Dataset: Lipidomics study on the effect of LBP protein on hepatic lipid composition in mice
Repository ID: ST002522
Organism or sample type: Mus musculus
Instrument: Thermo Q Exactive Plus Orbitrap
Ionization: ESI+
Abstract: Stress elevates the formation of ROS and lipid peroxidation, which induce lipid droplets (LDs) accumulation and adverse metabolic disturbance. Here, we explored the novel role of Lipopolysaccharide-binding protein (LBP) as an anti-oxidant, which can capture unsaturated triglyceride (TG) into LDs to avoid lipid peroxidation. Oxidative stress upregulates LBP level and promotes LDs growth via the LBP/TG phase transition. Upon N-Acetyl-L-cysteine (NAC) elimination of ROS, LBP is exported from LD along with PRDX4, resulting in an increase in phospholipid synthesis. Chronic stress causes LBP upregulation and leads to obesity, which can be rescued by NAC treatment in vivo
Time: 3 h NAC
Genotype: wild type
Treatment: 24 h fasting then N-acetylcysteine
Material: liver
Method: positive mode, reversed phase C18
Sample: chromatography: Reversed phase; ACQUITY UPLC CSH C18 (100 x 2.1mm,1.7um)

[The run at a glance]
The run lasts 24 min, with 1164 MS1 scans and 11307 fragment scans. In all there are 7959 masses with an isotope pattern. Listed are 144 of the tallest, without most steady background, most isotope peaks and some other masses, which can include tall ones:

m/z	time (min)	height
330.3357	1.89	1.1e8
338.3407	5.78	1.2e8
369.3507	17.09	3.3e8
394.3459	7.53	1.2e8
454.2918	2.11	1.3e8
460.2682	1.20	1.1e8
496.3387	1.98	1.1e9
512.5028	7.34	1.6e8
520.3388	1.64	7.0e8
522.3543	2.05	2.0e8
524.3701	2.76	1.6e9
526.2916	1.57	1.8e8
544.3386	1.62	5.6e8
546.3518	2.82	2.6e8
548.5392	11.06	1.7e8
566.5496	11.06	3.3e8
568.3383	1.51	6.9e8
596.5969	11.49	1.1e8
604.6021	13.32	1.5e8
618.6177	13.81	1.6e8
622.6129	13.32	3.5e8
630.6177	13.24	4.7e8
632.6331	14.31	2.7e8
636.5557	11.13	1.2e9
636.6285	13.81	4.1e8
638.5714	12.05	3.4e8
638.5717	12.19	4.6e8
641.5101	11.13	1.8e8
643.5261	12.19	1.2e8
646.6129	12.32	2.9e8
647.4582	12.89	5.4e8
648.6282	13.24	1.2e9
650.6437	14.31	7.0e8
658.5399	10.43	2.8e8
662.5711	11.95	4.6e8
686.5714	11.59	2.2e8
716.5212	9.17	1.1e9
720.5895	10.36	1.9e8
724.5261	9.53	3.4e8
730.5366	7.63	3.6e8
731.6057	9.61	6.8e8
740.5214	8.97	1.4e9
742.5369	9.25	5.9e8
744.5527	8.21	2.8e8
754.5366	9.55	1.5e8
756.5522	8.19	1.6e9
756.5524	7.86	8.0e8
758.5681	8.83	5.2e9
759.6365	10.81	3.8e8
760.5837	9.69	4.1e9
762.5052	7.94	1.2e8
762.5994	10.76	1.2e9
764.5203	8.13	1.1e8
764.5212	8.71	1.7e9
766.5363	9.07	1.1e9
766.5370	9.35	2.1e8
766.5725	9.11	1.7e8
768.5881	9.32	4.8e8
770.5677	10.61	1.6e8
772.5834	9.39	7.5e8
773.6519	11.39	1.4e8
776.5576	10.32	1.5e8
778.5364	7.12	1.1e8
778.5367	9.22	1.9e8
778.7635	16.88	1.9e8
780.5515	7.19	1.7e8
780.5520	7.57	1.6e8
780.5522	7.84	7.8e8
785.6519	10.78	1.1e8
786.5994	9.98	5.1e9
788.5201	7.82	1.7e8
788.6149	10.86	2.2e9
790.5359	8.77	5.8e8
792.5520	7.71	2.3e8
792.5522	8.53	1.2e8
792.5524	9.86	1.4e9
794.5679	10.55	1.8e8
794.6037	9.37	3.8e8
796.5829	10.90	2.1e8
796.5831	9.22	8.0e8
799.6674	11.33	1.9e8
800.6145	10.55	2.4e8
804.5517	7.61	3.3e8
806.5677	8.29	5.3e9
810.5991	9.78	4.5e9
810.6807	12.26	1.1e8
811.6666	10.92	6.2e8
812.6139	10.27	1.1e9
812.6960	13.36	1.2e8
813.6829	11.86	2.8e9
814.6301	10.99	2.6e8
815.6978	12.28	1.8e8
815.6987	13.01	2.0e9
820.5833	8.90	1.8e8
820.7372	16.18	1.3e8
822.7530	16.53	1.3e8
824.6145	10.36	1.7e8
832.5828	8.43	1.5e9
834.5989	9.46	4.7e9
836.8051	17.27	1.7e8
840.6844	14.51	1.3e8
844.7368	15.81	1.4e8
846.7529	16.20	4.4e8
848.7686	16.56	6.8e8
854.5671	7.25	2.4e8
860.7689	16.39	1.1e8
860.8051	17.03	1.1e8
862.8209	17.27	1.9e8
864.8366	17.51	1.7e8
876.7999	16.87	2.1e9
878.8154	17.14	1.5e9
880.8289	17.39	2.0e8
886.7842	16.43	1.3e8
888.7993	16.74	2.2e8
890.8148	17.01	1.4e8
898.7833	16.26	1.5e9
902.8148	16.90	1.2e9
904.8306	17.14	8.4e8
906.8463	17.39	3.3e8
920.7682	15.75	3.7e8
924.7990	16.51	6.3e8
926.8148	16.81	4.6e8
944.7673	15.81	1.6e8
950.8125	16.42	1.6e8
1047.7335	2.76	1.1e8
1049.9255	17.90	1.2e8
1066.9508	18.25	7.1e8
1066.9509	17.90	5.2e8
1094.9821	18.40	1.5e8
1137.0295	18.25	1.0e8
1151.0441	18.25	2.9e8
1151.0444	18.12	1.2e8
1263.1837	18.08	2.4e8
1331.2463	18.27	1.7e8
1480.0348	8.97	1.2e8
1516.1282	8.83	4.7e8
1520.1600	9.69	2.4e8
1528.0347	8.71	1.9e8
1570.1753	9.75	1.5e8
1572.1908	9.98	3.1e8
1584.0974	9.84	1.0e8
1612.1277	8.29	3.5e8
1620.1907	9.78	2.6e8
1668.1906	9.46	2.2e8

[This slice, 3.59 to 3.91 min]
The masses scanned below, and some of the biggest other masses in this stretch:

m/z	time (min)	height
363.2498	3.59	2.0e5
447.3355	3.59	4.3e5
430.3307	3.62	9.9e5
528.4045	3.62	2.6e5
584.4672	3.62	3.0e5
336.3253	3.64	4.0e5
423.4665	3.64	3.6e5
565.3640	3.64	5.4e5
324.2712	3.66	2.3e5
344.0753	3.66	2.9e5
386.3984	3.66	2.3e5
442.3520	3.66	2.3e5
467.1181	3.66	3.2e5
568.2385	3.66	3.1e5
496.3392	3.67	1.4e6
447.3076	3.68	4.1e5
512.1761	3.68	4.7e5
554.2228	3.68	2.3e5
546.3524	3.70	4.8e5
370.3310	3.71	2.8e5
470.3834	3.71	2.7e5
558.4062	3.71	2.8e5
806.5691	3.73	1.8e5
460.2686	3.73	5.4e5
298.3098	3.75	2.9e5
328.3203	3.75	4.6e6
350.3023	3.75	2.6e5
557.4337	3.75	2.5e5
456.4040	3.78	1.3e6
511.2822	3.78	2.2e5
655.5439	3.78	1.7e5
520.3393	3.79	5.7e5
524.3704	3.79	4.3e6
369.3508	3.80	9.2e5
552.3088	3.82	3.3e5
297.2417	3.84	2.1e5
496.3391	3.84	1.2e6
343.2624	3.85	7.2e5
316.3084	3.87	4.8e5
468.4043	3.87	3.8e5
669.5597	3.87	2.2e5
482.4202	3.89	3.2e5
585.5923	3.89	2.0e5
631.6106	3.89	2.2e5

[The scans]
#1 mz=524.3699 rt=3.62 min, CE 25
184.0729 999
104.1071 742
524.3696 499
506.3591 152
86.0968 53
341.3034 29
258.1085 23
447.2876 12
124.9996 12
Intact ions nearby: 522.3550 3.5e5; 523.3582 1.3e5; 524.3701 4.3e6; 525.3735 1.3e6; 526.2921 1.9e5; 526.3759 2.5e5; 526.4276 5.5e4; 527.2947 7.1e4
Lipid: LPC 18:0 (C26H54NO7P, [M+H]+). Branching and the place of the chain on the backbone are not determined.
Annotated peaks: m/z 86.0968 C5H12N+ | m/z 104.1071 C5H14NO+ | m/z 184.0729 C5H15NO4P+ | m/z 506.3591 C26H53NO6P+ | m/z 524.3696 C26H55NO7P+ precursor

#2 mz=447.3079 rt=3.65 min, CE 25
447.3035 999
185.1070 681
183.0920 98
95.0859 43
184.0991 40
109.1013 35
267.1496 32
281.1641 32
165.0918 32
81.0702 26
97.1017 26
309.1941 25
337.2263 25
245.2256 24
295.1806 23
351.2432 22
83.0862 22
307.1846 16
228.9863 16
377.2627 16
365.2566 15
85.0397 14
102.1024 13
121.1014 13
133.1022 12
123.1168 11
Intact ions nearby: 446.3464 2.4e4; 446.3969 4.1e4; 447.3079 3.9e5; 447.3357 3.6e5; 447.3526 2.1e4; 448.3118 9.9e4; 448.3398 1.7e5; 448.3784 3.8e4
By mass alone: 109.1013 C8H13+, 95.0859 C7H11+. The spectrum may be mixed.

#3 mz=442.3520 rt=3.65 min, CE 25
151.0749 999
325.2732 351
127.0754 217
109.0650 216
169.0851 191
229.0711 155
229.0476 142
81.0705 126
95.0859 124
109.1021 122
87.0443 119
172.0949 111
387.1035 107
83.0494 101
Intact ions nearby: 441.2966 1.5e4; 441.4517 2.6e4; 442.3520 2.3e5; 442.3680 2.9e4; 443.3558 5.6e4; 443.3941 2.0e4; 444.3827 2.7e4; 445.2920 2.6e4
The ion is C25H48NO5+. Estimated probability 0.98.
Annotated peaks: m/z 81.0705 C6H9+ | m/z 83.0494 C5H7O+ | m/z 87.0443 C4H7O2+ | m/z 95.0859 C7H11+ | m/z 109.0650 C7H9O+ | m/z 109.1021 C8H13+ | m/z 127.0754 C7H11O2+ | m/z 151.0749 C9H11O2+ | m/z 325.2732 C20H37O3+

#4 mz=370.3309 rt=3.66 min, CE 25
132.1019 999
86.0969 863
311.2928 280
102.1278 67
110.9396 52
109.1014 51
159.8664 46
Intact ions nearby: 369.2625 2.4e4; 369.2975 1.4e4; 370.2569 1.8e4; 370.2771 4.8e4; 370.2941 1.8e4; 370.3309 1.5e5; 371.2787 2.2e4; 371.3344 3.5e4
Ion C22H44NO3+, likely [M+H]+ of C22H43NO3; structure open. Estimated probability 0.97. Class: Carboxylic acids and derivatives.
Annotated peaks: m/z 86.0969 C5H12N+ | m/z 102.1278 C6H16N+ | m/z 109.1014 C8H13+ | m/z 132.1019 C6H14NO2+

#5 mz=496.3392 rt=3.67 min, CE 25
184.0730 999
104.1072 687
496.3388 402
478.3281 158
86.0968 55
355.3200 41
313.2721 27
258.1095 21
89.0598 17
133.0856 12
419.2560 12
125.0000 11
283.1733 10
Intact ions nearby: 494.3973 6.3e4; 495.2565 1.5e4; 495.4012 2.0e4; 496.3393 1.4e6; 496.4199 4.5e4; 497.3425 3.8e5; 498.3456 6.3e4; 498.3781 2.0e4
Lipid: LPC 16:0 (C24H50NO7P, [M+H]+). The spectrum gives chain length, not branching or attachment site.
Annotated peaks: m/z 86.0968 C5H12N+ | m/z 104.1072 C5H14NO+ | m/z 184.0730 C5H15NO4P+ | m/z 355.3200 C22H43O3+ | m/z 478.3281 C24H49NO6P+ | m/z 496.3388 C24H51NO7P+ precursor

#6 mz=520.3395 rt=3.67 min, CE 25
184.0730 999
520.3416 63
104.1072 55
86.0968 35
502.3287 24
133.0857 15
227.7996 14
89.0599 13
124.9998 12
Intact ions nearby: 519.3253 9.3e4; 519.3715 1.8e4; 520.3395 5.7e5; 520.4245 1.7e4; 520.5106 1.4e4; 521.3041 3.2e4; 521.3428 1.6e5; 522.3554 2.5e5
LPC 18:2, C26H50NO7P, [M+H]+; lysophosphatidylcholine by its class-specific fragments.
Annotated peaks: m/z 104.1072 C5H14NO+ | m/z 184.0730 C5H15NO4P+ | m/z 520.3416 C26H51NO7P+ precursor

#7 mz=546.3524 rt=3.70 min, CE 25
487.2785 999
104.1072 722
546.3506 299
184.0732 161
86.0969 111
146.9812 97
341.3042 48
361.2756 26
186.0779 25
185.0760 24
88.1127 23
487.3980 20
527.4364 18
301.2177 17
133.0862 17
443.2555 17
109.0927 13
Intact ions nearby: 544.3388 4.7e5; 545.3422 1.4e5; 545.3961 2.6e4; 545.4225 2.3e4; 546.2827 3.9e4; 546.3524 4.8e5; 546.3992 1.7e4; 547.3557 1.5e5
[M+Na]+ of LPC 18:0, C26H54NO7P; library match, given at the level the spectrum supports. The spectrum gives chain length, not branching or attachment site.
Annotated peaks: m/z 104.1072 C5H14NO+ | m/z 146.9812 C2H5NaO4P+ | m/z 341.3042 C21H41O3+ | m/z 487.2785 C23H45NaO7P+ | m/z 546.3506 C26H54NNaO7P+ precursor

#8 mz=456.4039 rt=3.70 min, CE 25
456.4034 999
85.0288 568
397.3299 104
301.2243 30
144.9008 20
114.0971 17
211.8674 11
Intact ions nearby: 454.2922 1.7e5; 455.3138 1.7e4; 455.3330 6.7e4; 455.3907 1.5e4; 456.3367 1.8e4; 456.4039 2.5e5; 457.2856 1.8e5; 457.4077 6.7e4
The ion is C27H54NO4+. Estimated probability 0.98.
Annotated peaks: m/z 85.0288 C4H5O2+ | m/z 456.4034 C27H54NO4+ precursor

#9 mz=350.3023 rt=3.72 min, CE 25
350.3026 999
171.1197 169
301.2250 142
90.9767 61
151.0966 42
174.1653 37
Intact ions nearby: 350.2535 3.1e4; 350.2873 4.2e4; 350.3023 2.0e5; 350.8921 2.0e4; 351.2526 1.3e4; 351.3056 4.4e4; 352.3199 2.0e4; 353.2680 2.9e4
The ion is C20H41NNaO2+. Another ion of the same compound would help confirm this.

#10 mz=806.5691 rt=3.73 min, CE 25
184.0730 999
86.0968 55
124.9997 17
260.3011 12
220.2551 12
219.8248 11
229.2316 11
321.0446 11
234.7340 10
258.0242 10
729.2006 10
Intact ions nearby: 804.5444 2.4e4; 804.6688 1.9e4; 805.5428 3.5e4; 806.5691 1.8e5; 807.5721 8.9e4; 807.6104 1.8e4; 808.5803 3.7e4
PC 38:6, C46H80NO8P, [M+H]+; phosphatidylcholine by its class-specific fragments.
Annotated peaks: m/z 86.0968 C5H12N+ | m/z 184.0730 C5H15NO4P+

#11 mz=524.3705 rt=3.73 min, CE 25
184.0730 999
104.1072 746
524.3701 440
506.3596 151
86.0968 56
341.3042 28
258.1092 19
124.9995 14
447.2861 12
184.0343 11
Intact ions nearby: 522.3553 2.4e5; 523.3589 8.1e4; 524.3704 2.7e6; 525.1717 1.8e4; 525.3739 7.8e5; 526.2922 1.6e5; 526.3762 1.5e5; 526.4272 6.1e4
Lipid: LPC 18:0 (C26H54NO7P, [M+H]+).
Annotated peaks: m/z 86.0968 C5H12N+ | m/z 104.1072 C5H14NO+ | m/z 184.0730 C5H15NO4P+ | m/z 506.3596 C26H53NO6P+ | m/z 524.3701 C26H55NO7P+ precursor

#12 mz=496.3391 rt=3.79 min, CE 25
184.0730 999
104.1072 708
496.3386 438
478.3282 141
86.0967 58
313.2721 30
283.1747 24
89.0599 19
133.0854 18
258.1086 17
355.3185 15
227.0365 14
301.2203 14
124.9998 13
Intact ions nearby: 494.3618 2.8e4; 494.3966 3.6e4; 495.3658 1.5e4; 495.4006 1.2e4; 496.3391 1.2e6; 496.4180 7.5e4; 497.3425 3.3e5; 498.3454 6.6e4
LPC 16:0, C24H50NO7P, [M+H]+; lysophosphatidylcholine by its class-specific fragments.
Annotated peaks: m/z 86.0967 C5H12N+ | m/z 104.1072 C5H14NO+ | m/z 184.0730 C5H15NO4P+ | m/z 478.3282 C24H49NO6P+ | m/z 496.3386 C24H51NO7P+ precursor

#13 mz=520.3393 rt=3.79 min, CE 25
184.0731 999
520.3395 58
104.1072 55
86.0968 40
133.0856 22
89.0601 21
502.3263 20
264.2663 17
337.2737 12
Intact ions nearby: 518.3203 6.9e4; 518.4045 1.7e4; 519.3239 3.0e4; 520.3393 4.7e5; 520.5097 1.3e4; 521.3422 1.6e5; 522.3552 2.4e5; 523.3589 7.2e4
Fragments are those of a lysophosphatidylcholine. Mass fits LPC 18:2, C26H50NO7P, as [M+H]+.
Annotated peaks: m/z 86.0968 C5H12N+ | m/z 104.1072 C5H14NO+ | m/z 184.0731 C5H15NO4P+ | m/z 520.3395 C26H51NO7P+ precursor

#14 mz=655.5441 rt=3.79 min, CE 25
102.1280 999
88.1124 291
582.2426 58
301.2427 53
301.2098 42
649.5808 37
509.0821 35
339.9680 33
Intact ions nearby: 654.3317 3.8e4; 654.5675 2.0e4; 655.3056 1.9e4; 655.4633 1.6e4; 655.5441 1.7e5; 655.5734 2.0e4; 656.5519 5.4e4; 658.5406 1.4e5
By mass alone: 102.1280 C6H16N+, 88.1124 C5H14N+.

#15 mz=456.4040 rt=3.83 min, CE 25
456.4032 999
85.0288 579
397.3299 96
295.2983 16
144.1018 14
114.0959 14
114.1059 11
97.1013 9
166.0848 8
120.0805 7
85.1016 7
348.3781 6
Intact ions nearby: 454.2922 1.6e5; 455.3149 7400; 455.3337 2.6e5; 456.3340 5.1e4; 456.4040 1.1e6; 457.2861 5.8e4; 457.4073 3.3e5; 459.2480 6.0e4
[M+H]+ of CAR 20:0, C27H53NO4 (rule-based lipid annotation). Branching and the place of the chain on the backbone are not determined.
Annotated peaks: m/z 85.0288 C4H5O2+ | m/z 456.4032 C27H54NO4+ precursor

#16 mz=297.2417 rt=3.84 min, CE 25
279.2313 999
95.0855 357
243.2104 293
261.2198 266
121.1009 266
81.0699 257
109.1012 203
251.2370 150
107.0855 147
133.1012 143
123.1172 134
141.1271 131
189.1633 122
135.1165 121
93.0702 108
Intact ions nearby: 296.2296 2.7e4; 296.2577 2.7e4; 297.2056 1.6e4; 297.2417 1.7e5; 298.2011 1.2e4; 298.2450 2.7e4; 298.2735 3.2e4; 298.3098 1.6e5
The ion is C18H33O3+. Estimated probability 1.00.
Annotated peaks: m/z 81.0699 C6H9+ | m/z 93.0702 C7H9+ | m/z 95.0855 C7H11+ | m/z 107.0855 C8H11+ | m/z 109.1012 C8H13+ | m/z 121.1009 C9H13+ | m/z 123.1172 C9H15+ | m/z 133.1012 C10H13+ | m/z 135.1165 C10H15+ | m/z 141.1271 C9H17O+ | m/z 243.2104 C18H27+ | m/z 251.2370 C17H31O+ | m/z 279.2313 C18H31O2+

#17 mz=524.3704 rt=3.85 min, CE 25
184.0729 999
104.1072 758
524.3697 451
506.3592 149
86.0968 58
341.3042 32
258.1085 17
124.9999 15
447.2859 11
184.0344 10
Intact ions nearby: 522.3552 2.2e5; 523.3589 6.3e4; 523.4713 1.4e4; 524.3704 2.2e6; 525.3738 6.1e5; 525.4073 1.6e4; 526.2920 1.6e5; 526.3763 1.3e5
Lipid: LPC 18:0 (C26H54NO7P, [M+H]+).
Annotated peaks: m/z 86.0968 C5H12N+ | m/z 104.1072 C5H14NO+ | m/z 184.0729 C5H15NO4P+ | m/z 506.3592 C26H53NO6P+ | m/z 524.3697 C26H55NO7P+ precursor

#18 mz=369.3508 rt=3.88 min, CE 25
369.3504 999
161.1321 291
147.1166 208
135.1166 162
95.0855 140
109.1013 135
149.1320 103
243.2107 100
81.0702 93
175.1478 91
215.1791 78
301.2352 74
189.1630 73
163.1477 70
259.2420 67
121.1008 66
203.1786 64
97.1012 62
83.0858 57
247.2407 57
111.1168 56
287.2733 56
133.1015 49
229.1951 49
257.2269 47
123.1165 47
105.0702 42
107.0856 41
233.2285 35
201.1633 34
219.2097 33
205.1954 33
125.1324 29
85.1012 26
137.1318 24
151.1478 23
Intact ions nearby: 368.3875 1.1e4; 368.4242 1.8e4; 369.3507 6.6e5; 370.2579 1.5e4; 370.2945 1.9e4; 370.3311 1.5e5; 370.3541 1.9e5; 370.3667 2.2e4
The ion is C27H45+. Estimated probability 1.00.
Annotated peaks: m/z 81.0702 C6H9+ | m/z 83.0858 C6H11+ | m/z 85.1012 C6H13+ | m/z 95.0855 C7H11+ | m/z 97.1012 C7H13+ | m/z 105.0702 C8H9+ | m/z 107.0856 C8H11+ | m/z 109.1013 C8H13+ | m/z 111.1168 C8H15+ | m/z 121.1008 C9H13+ | m/z 123.1165 C9H15+ | m/z 125.1324 C9H17+ | m/z 133.1015 C10H13+ | m/z 135.1166 C10H15+ | m/z 137.1318 C10H17+ | m/z 147.1166 C11H15+ | m/z 149.1320 C11H17+ | m/z 151.1478 C11H19+ | m/z 161.1321 C12H17+ | m/z 163.1477 C12H19+ | m/z 175.1478 C13H19+ | m/z 201.1633 C15H21+ | m/z 205.1954 C15H25+ | m/z 215.1791 C16H23+ | m/z 229.1951 C17H25+ | m/z 243.2107 C18H27+ | m/z 257.2269 C19H29+ | m/z 259.2420 C19H31+ | m/z 287.2733 C21H35+ | m/z 369.3504 C27H45+ precursor

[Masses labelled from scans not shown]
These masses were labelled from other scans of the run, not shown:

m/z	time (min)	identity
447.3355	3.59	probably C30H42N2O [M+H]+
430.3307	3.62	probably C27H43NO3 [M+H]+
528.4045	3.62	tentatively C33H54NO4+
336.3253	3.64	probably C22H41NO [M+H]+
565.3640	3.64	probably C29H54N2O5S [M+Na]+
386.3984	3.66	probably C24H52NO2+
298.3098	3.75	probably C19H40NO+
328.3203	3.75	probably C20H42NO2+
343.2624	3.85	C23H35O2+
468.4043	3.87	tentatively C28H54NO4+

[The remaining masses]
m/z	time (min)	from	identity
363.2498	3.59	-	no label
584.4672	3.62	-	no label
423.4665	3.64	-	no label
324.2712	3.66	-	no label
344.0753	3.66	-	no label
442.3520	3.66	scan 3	C25H48NO5+
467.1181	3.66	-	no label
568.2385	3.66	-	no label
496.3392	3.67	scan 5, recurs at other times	LPC 16:0, C24H50NO7P [M+H]+ (perhaps background, or a peak's tail)
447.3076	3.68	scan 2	no label
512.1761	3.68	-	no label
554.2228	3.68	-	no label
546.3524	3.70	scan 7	putatively LPC 18:0, C26H54NO7P [M+Na]+
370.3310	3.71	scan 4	probably C22H43NO3 [M+H]+
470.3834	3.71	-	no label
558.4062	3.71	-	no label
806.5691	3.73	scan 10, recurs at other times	PC 38:6, C46H80NO8P [M+H]+ (perhaps background, or a peak's tail)
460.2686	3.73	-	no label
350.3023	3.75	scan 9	probably C20H41NNaO2+
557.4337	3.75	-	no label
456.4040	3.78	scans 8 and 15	CAR 20:0, C27H53NO4 [M+H]+
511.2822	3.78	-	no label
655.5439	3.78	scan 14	no label
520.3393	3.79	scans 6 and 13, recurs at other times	LPC 18:2, C26H50NO7P [M+H]+ (perhaps background, or a peak's tail)
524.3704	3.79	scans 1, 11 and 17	LPC 18:0, C26H54NO7P [M+H]+
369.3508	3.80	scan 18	C27H45+
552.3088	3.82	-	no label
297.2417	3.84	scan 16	C18H33O3+
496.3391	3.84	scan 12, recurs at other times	LPC 16:0, C24H50NO7P [M+H]+ (perhaps background, or a peak's tail)
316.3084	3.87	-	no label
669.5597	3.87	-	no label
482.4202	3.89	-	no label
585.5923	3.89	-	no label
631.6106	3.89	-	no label